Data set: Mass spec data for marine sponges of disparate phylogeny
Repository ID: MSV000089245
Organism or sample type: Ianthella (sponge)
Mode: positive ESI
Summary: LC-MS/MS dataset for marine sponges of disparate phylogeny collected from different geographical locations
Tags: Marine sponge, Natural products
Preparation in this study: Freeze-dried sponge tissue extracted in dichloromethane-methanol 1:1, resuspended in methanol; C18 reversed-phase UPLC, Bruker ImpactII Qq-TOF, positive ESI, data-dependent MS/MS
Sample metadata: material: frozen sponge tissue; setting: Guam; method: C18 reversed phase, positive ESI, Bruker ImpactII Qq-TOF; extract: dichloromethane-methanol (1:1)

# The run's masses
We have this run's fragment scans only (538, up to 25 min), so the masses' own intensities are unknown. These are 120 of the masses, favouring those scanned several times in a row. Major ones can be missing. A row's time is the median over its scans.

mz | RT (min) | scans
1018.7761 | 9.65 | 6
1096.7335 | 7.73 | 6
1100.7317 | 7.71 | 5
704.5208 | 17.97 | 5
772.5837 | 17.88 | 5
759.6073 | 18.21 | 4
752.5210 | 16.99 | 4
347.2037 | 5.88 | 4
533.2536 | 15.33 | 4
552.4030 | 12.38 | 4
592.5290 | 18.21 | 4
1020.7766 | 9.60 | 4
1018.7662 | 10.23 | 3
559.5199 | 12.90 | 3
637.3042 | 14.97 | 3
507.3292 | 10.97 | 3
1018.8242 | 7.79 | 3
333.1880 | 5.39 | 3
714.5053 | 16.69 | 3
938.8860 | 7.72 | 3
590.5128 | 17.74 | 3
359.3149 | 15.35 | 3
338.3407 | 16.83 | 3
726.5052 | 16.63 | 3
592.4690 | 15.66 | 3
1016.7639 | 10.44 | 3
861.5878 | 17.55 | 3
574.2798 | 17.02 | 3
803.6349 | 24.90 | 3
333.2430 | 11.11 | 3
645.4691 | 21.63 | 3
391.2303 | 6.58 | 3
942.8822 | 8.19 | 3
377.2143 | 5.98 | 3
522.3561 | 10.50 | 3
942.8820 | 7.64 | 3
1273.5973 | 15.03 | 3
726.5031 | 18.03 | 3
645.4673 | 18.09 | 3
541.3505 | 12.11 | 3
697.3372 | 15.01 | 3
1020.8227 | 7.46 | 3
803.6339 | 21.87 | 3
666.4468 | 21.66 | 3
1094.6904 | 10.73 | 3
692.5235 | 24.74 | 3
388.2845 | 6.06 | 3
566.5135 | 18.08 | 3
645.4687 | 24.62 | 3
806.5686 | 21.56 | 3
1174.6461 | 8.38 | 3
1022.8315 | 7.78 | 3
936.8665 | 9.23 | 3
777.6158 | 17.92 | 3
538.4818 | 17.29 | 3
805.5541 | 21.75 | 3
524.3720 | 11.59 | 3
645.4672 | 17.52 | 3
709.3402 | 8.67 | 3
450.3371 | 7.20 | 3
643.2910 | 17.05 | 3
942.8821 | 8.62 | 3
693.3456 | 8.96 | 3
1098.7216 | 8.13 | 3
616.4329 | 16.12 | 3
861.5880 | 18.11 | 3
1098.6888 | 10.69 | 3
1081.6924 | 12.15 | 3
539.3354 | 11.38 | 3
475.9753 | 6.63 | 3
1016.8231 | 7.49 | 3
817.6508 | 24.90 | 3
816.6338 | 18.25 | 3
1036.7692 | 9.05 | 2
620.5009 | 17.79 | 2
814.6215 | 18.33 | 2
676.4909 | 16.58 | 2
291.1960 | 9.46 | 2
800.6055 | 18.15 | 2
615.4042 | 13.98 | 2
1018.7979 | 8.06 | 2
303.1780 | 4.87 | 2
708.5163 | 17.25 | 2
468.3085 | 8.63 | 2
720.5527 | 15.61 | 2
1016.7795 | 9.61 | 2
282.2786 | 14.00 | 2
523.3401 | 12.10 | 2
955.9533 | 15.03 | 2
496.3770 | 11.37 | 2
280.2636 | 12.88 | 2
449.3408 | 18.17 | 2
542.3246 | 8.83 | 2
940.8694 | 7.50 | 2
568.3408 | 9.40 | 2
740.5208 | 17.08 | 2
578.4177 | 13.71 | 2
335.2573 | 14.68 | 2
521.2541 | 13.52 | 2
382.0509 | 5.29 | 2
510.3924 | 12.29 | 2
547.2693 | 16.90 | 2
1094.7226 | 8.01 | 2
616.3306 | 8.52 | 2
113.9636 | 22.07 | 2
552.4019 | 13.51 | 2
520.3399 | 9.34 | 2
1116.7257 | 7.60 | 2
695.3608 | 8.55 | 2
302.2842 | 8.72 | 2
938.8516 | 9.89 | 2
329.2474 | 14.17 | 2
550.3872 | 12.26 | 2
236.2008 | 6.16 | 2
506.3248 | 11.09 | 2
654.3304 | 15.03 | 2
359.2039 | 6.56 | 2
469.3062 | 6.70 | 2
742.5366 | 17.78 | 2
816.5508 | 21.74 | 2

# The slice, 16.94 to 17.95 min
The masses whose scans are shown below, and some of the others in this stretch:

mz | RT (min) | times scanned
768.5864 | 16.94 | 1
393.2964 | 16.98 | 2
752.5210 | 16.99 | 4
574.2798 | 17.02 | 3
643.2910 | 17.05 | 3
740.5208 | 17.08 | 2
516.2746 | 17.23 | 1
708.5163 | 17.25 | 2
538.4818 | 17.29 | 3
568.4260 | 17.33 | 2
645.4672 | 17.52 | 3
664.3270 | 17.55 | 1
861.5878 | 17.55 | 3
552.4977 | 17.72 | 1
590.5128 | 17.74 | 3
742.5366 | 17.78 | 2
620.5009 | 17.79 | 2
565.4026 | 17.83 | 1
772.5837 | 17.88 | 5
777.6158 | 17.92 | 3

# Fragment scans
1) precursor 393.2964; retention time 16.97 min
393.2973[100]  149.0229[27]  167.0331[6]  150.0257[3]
Likely formula C22H42O4 ([M+Na]+, ion C22H42NaO4+).

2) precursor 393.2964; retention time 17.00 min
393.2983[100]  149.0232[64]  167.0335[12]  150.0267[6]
Likely formula C22H42O4 ([M+Na]+, ion C22H42NaO4+).

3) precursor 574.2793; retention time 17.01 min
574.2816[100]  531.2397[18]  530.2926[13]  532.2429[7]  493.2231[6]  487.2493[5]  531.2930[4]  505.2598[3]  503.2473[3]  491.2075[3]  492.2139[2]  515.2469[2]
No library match. No formula scored well.

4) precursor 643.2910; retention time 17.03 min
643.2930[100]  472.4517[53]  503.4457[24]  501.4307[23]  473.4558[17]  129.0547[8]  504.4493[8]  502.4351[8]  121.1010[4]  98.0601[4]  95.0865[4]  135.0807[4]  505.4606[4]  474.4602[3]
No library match. No formula scored well. By mass alone: 135.0807 C9H11O+, 121.1010 C9H13+, 95.0865 C7H11+.

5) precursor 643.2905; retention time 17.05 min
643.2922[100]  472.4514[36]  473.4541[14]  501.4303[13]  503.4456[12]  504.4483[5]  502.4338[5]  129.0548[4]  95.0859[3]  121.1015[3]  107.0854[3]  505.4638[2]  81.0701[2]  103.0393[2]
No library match. No formula scored well. By mass alone: 121.1015 C9H13+, 107.0854 C8H11+, 103.0393 C4H7O3+, 95.0859 C7H11+, 81.0701 C6H9+.

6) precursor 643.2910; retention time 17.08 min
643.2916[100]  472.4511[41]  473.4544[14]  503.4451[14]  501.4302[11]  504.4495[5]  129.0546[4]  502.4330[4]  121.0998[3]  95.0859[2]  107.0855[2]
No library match. No formula scored well. By mass alone: 107.0855 C8H11+, 95.0859 C7H11+.

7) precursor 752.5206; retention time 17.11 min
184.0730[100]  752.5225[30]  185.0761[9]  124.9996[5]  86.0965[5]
Lipid: PC 34:5 (C42H74NO8P, [M+H]+). Only the total of carbons and double bonds is known.
Fragment ions: m/z 752.5225 C42H75NO8P+ (precursor) | m/z 184.0730 C5H15NO4P+ | m/z 124.9996 C2H6O4P+ | m/z 86.0965 C5H12N+

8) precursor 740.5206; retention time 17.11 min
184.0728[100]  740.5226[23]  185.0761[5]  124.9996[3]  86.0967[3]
Ion formula C41H75NO8P+; adduct and structure open. Confidence 0.99. Likely class: Glycerophospholipids.
Fragment ions: m/z 740.5226 C41H75NO8P+ (precursor) | m/z 184.0728 C5H15NO4P+

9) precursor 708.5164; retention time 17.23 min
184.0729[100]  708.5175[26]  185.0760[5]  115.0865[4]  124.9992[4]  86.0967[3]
Ion formula probably C37H75NO9P+. Confidence 0.77. Likely class: Glycerophospholipids.
Fragment ions: m/z 708.5175 C37H75NO9P+ (precursor) | m/z 184.0729 C5H15NO4P+
Chance of each structure for C37H75NO9P [M]+: CCCCCCCCCCCCCCCC(=O)OCC(COP(=O)(O)OCC[N+](C)(C)C)OC(=O)CCCCCCCCCCCOC: 0.09 | other: 0.91

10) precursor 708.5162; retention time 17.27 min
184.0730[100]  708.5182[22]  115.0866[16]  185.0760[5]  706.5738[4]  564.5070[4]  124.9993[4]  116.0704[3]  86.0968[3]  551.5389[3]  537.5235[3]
Ion formula probably C37H75NO9P+. Confidence 0.77. Likely class: Glycerophospholipids.
Fragment ions: m/z 708.5182 C37H75NO9P+ (precursor) | m/z 184.0730 C5H15NO4P+
Chance of each structure for C37H75NO9P [M]+: CCCCCCCCCCCCCCCC(=O)OCC(COP(=O)(O)OCC[N+](C)(C)C)OC(=O)CCCCCCCCCCCOC: 0.09 | other: 0.91

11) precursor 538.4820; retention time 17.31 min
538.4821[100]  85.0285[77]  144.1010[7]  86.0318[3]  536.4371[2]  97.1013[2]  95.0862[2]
Ion formula C33H64NO4+; adduct and structure open. Confidence 0.98. Likely class: Fatty Acyls.
Fragment ions: m/z 538.4821 C33H64NO4+ (precursor) | m/z 85.0285 C4H5O2+

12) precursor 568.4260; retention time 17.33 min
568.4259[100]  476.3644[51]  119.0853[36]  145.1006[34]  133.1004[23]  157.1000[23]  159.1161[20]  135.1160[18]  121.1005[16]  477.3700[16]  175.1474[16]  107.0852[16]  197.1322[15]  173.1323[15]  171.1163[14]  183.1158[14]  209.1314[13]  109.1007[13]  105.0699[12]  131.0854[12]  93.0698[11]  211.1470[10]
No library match. No formula scored well. By mass alone: 173.1323 C13H17+, 171.1163 C13H15+, 145.1006 C11H13+, 131.0854 C10H11+, 121.1005 C9H13+, 119.0853 C9H11+, 109.1007 C8H13+, 107.0852 C8H11+, 105.0699 C8H9+, 93.0698 C7H9+.

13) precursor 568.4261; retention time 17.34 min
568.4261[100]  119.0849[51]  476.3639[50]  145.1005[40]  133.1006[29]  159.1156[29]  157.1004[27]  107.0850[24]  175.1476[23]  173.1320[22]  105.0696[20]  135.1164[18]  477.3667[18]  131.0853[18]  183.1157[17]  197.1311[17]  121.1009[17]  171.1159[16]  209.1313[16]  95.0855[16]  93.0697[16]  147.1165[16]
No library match. No formula scored well. By mass alone: 173.1320 C13H17+, 147.1165 C11H15+, 145.1005 C11H13+, 135.1164 C10H15+, 133.1006 C10H13+, 131.0853 C10H11+, 121.1009 C9H13+, 119.0849 C9H11+, 107.0850 C8H11+, 105.0696 C8H9+, 95.0855 C7H11+, 93.0697 C7H9+.

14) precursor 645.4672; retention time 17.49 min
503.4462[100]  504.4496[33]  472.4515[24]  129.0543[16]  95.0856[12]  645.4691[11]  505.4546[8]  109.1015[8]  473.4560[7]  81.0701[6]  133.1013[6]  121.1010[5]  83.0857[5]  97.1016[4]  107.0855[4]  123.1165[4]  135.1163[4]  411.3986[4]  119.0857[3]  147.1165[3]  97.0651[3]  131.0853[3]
Ion formula probably C37H66NaO7+. Confidence 0.52.
Fragment ions: m/z 645.4691 C37H66NaO7+ (precursor) | m/z 133.1013 C10H13+ | m/z 129.0543 C6H9O3+ | m/z 121.1010 C9H13+ | m/z 109.1015 C8H13+ | m/z 107.0855 C8H11+ | m/z 97.1016 C7H13+ | m/z 95.0856 C7H11+ | m/z 83.0857 C6H11+ | m/z 81.0701 C6H9+

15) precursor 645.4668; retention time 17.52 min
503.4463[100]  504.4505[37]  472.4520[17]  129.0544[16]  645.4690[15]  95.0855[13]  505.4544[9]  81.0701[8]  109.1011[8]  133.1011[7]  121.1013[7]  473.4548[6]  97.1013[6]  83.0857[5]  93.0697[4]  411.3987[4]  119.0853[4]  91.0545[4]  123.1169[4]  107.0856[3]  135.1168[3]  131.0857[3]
Ion formula probably C37H66NaO7+. Confidence 0.52.
Fragment ions: m/z 645.4690 C37H66NaO7+ (precursor) | m/z 133.1011 C10H13+ | m/z 129.0544 C6H9O3+ | m/z 121.1013 C9H13+ | m/z 119.0853 C9H11+ | m/z 109.1011 C8H13+ | m/z 97.1013 C7H13+ | m/z 95.0855 C7H11+ | m/z 93.0697 C7H9+ | m/z 91.0545 C7H7+ | m/z 83.0857 C6H11+ | m/z 81.0701 C6H9+

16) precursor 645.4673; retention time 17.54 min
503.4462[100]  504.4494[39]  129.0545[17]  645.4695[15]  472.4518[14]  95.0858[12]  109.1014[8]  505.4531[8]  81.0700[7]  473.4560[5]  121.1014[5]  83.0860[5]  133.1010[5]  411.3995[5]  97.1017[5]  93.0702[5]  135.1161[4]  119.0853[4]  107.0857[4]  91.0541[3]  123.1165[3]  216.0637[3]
Ion formula probably C37H66NaO7+. Confidence 0.52.
Fragment ions: m/z 645.4695 C37H66NaO7+ (precursor) | m/z 411.3995 C30H51+ | m/z 135.1161 C10H15+ | m/z 133.1010 C10H13+ | m/z 129.0545 C6H9O3+ | m/z 121.1014 C9H13+ | m/z 119.0853 C9H11+ | m/z 109.1014 C8H13+ | m/z 97.1017 C7H13+ | m/z 95.0858 C7H11+ | m/z 93.0702 C7H9+ | m/z 83.0860 C6H11+ | m/z 81.0700 C6H9+

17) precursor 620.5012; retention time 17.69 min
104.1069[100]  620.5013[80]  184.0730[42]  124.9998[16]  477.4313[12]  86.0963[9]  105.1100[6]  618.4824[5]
Lipid LPC O-26:1 (C34H70NO6P, [M+H]+); chains and positions are not fixed. Confidence 0.96.
Fragment ions: m/z 620.5013 C34H71NO6P+ (precursor) | m/z 477.4313 C31H57O3+ | m/z 184.0730 C5H15NO4P+ | m/z 124.9998 C2H6O4P+ | m/z 104.1069 C5H14NO+ | m/z 86.0963 C5H12N+

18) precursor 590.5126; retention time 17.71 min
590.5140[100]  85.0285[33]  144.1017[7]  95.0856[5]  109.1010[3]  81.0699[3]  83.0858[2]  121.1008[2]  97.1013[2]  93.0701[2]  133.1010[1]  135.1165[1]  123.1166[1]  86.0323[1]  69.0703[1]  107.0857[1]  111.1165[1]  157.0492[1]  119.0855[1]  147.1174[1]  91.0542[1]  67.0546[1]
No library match. Tentative formulas, best first: C37H68NO4+, score 0.64. Assuming C37H68NO4+: assigned product ions: 133.1010 C10H13+, 121.1008 C9H13+, 109.1010 C8H13+, 97.1013 C7H13+, 95.0856 C7H11+, 93.0701 C7H9+, 85.0285 C4H5O2+, 83.0858 C6H11+, 81.0699 C6H9+.

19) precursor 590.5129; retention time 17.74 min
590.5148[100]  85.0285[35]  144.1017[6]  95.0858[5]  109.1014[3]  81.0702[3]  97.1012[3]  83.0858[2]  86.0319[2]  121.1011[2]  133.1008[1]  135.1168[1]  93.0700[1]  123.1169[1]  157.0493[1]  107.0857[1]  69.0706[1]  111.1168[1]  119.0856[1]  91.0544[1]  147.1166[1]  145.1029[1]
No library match. Tentative formulas, best first: C37H68NO4+, score 0.77. Assuming C37H68NO4+: assigned ions: 121.1011 C9H13+, 109.1014 C8H13+, 97.1012 C7H13+, 95.0858 C7H11+, 85.0285 C4H5O2+, 83.0858 C6H11+, 81.0702 C6H9+.

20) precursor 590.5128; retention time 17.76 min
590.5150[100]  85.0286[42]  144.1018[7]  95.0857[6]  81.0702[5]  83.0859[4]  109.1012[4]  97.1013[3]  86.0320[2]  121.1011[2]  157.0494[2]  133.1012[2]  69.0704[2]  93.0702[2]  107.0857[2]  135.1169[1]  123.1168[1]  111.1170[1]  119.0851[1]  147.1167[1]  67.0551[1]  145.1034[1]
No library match. Tentative formulas, best first: C37H68NO4+, score 0.69. Assuming C37H68NO4+: assigned product ions: 157.0494 C7H9O4+, 133.1012 C10H13+, 121.1011 C9H13+, 109.1012 C8H13+, 97.1013 C7H13+, 95.0857 C7H11+, 85.0286 C4H5O2+, 83.0859 C6H11+, 81.0702 C6H9+, 69.0704 C5H9+.

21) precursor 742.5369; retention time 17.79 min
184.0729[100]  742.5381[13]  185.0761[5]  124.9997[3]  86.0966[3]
Ion formula C41H77NO8P+; adduct and structure open. Confidence 1.00. Likely class: Glycerophospholipids.
Fragment ions: m/z 742.5381 C41H77NO8P+ (precursor) | m/z 184.0729 C5H15NO4P+

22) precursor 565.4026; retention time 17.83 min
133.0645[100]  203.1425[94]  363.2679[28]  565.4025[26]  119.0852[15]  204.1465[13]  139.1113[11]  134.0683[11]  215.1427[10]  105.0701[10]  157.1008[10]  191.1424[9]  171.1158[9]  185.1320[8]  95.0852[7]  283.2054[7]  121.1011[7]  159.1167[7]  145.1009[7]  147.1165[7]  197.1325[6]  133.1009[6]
Putatively Canthaxanthin (Euglenanone) (C40H52O2, [M+H]+): CC(C=CC=C(C)C=CC1=C(C)C(=O)CCC1(C)C)=CC=CC=C(C)C=CC=C(C)C=CC1=C(C)C(=O)CCC1(C)C.
Fragment ions: m/z 565.4025 C40H53O2+ (precursor) | m/z 215.1427 C15H19O+ | m/z 203.1425 C14H19O+ | m/z 197.1325 C15H17+ | m/z 191.1424 C13H19O+ | m/z 185.1320 C14H17+ | m/z 159.1167 C12H15+ | m/z 157.1008 C12H13+ | m/z 147.1165 C11H15+ | m/z 145.1009 C11H13+ | m/z 139.1113 C9H15O+ | m/z 133.1009 C10H13+ | m/z 133.0645 C9H9O+ | m/z 121.1011 C9H13+ | m/z 119.0852 C9H11+ | m/z 105.0701 C8H9+ | m/z 95.0852 C7H11+

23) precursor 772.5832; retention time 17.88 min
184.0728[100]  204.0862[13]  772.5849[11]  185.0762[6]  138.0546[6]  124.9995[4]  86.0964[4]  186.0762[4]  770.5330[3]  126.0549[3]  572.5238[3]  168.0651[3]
Ion formula C43H83NO8P+; adduct and structure open. Confidence 1.00. Likely class: Glycerophospholipids.
Fragment ions: m/z 772.5849 C43H83NO8P+ (precursor) | m/z 204.0862 C8H14NO5+ | m/z 184.0728 C5H15NO4P+ | m/z 138.0546 C7H8NO2+ | m/z 124.9995 C2H6O4P+ | m/z 86.0964 C5H12N+

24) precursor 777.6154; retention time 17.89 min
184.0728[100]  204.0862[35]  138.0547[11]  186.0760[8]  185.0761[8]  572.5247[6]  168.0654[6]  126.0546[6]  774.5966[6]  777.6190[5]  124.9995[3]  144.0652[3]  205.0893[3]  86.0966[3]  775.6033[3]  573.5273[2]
Ion formula probably C42H86N2O8P+. This ion alone may not settle the call. Confidence 0.75.
Fragment ions: m/z 777.6190 C42H86N2O8P+ (precursor) | m/z 572.5247 C34H70NO5+ | m/z 204.0862 C8H14NO5+ | m/z 184.0728 C5H15NO4P+ | m/z 168.0654 C8H10NO3+ | m/z 138.0547 C7H8NO2+ | m/z 126.0546 C6H8NO2+

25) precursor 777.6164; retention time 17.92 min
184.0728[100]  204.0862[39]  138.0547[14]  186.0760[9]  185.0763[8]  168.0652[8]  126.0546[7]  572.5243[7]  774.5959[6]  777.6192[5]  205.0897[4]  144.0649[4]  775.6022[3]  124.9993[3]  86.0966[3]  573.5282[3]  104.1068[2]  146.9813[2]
Ion formula probably C42H86N2O8P+. This ion alone may not settle the call. Confidence 0.62.
Fragment ions: m/z 777.6192 C42H86N2O8P+ (precursor) | m/z 572.5243 C34H70NO5+ | m/z 204.0862 C8H14NO5+ | m/z 184.0728 C5H15NO4P+ | m/z 168.0652 C8H10NO3+ | m/z 138.0547 C7H8NO2+ | m/z 126.0546 C6H8NO2+

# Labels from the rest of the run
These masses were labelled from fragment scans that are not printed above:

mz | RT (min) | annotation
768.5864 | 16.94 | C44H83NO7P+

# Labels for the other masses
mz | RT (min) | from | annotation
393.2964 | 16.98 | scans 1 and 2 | probably C22H42O4 [M+Na]+
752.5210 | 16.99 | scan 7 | PC 34:5, C42H74NO8P [M+H]+
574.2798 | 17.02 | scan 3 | not assigned
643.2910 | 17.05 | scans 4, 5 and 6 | not assigned
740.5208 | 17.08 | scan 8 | C41H75NO8P+
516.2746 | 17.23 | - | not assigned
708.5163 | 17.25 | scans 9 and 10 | tentatively C37H75NO9P+
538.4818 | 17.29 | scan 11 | C33H64NO4+
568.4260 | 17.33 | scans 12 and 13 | not assigned
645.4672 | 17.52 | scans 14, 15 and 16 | tentatively C37H66NaO7+
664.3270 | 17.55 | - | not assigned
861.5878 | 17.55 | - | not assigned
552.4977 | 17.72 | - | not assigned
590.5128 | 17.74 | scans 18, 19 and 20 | not assigned
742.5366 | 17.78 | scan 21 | C41H77NO8P+
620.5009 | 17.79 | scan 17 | LPC O-26:1, C34H70NO6P [M+H]+
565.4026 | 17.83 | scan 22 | putatively Canthaxanthin (Euglenanone), C40H52O2 [M+H]+
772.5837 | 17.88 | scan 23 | C43H83NO8P+
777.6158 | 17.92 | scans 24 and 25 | tentatively C42H86N2O8P+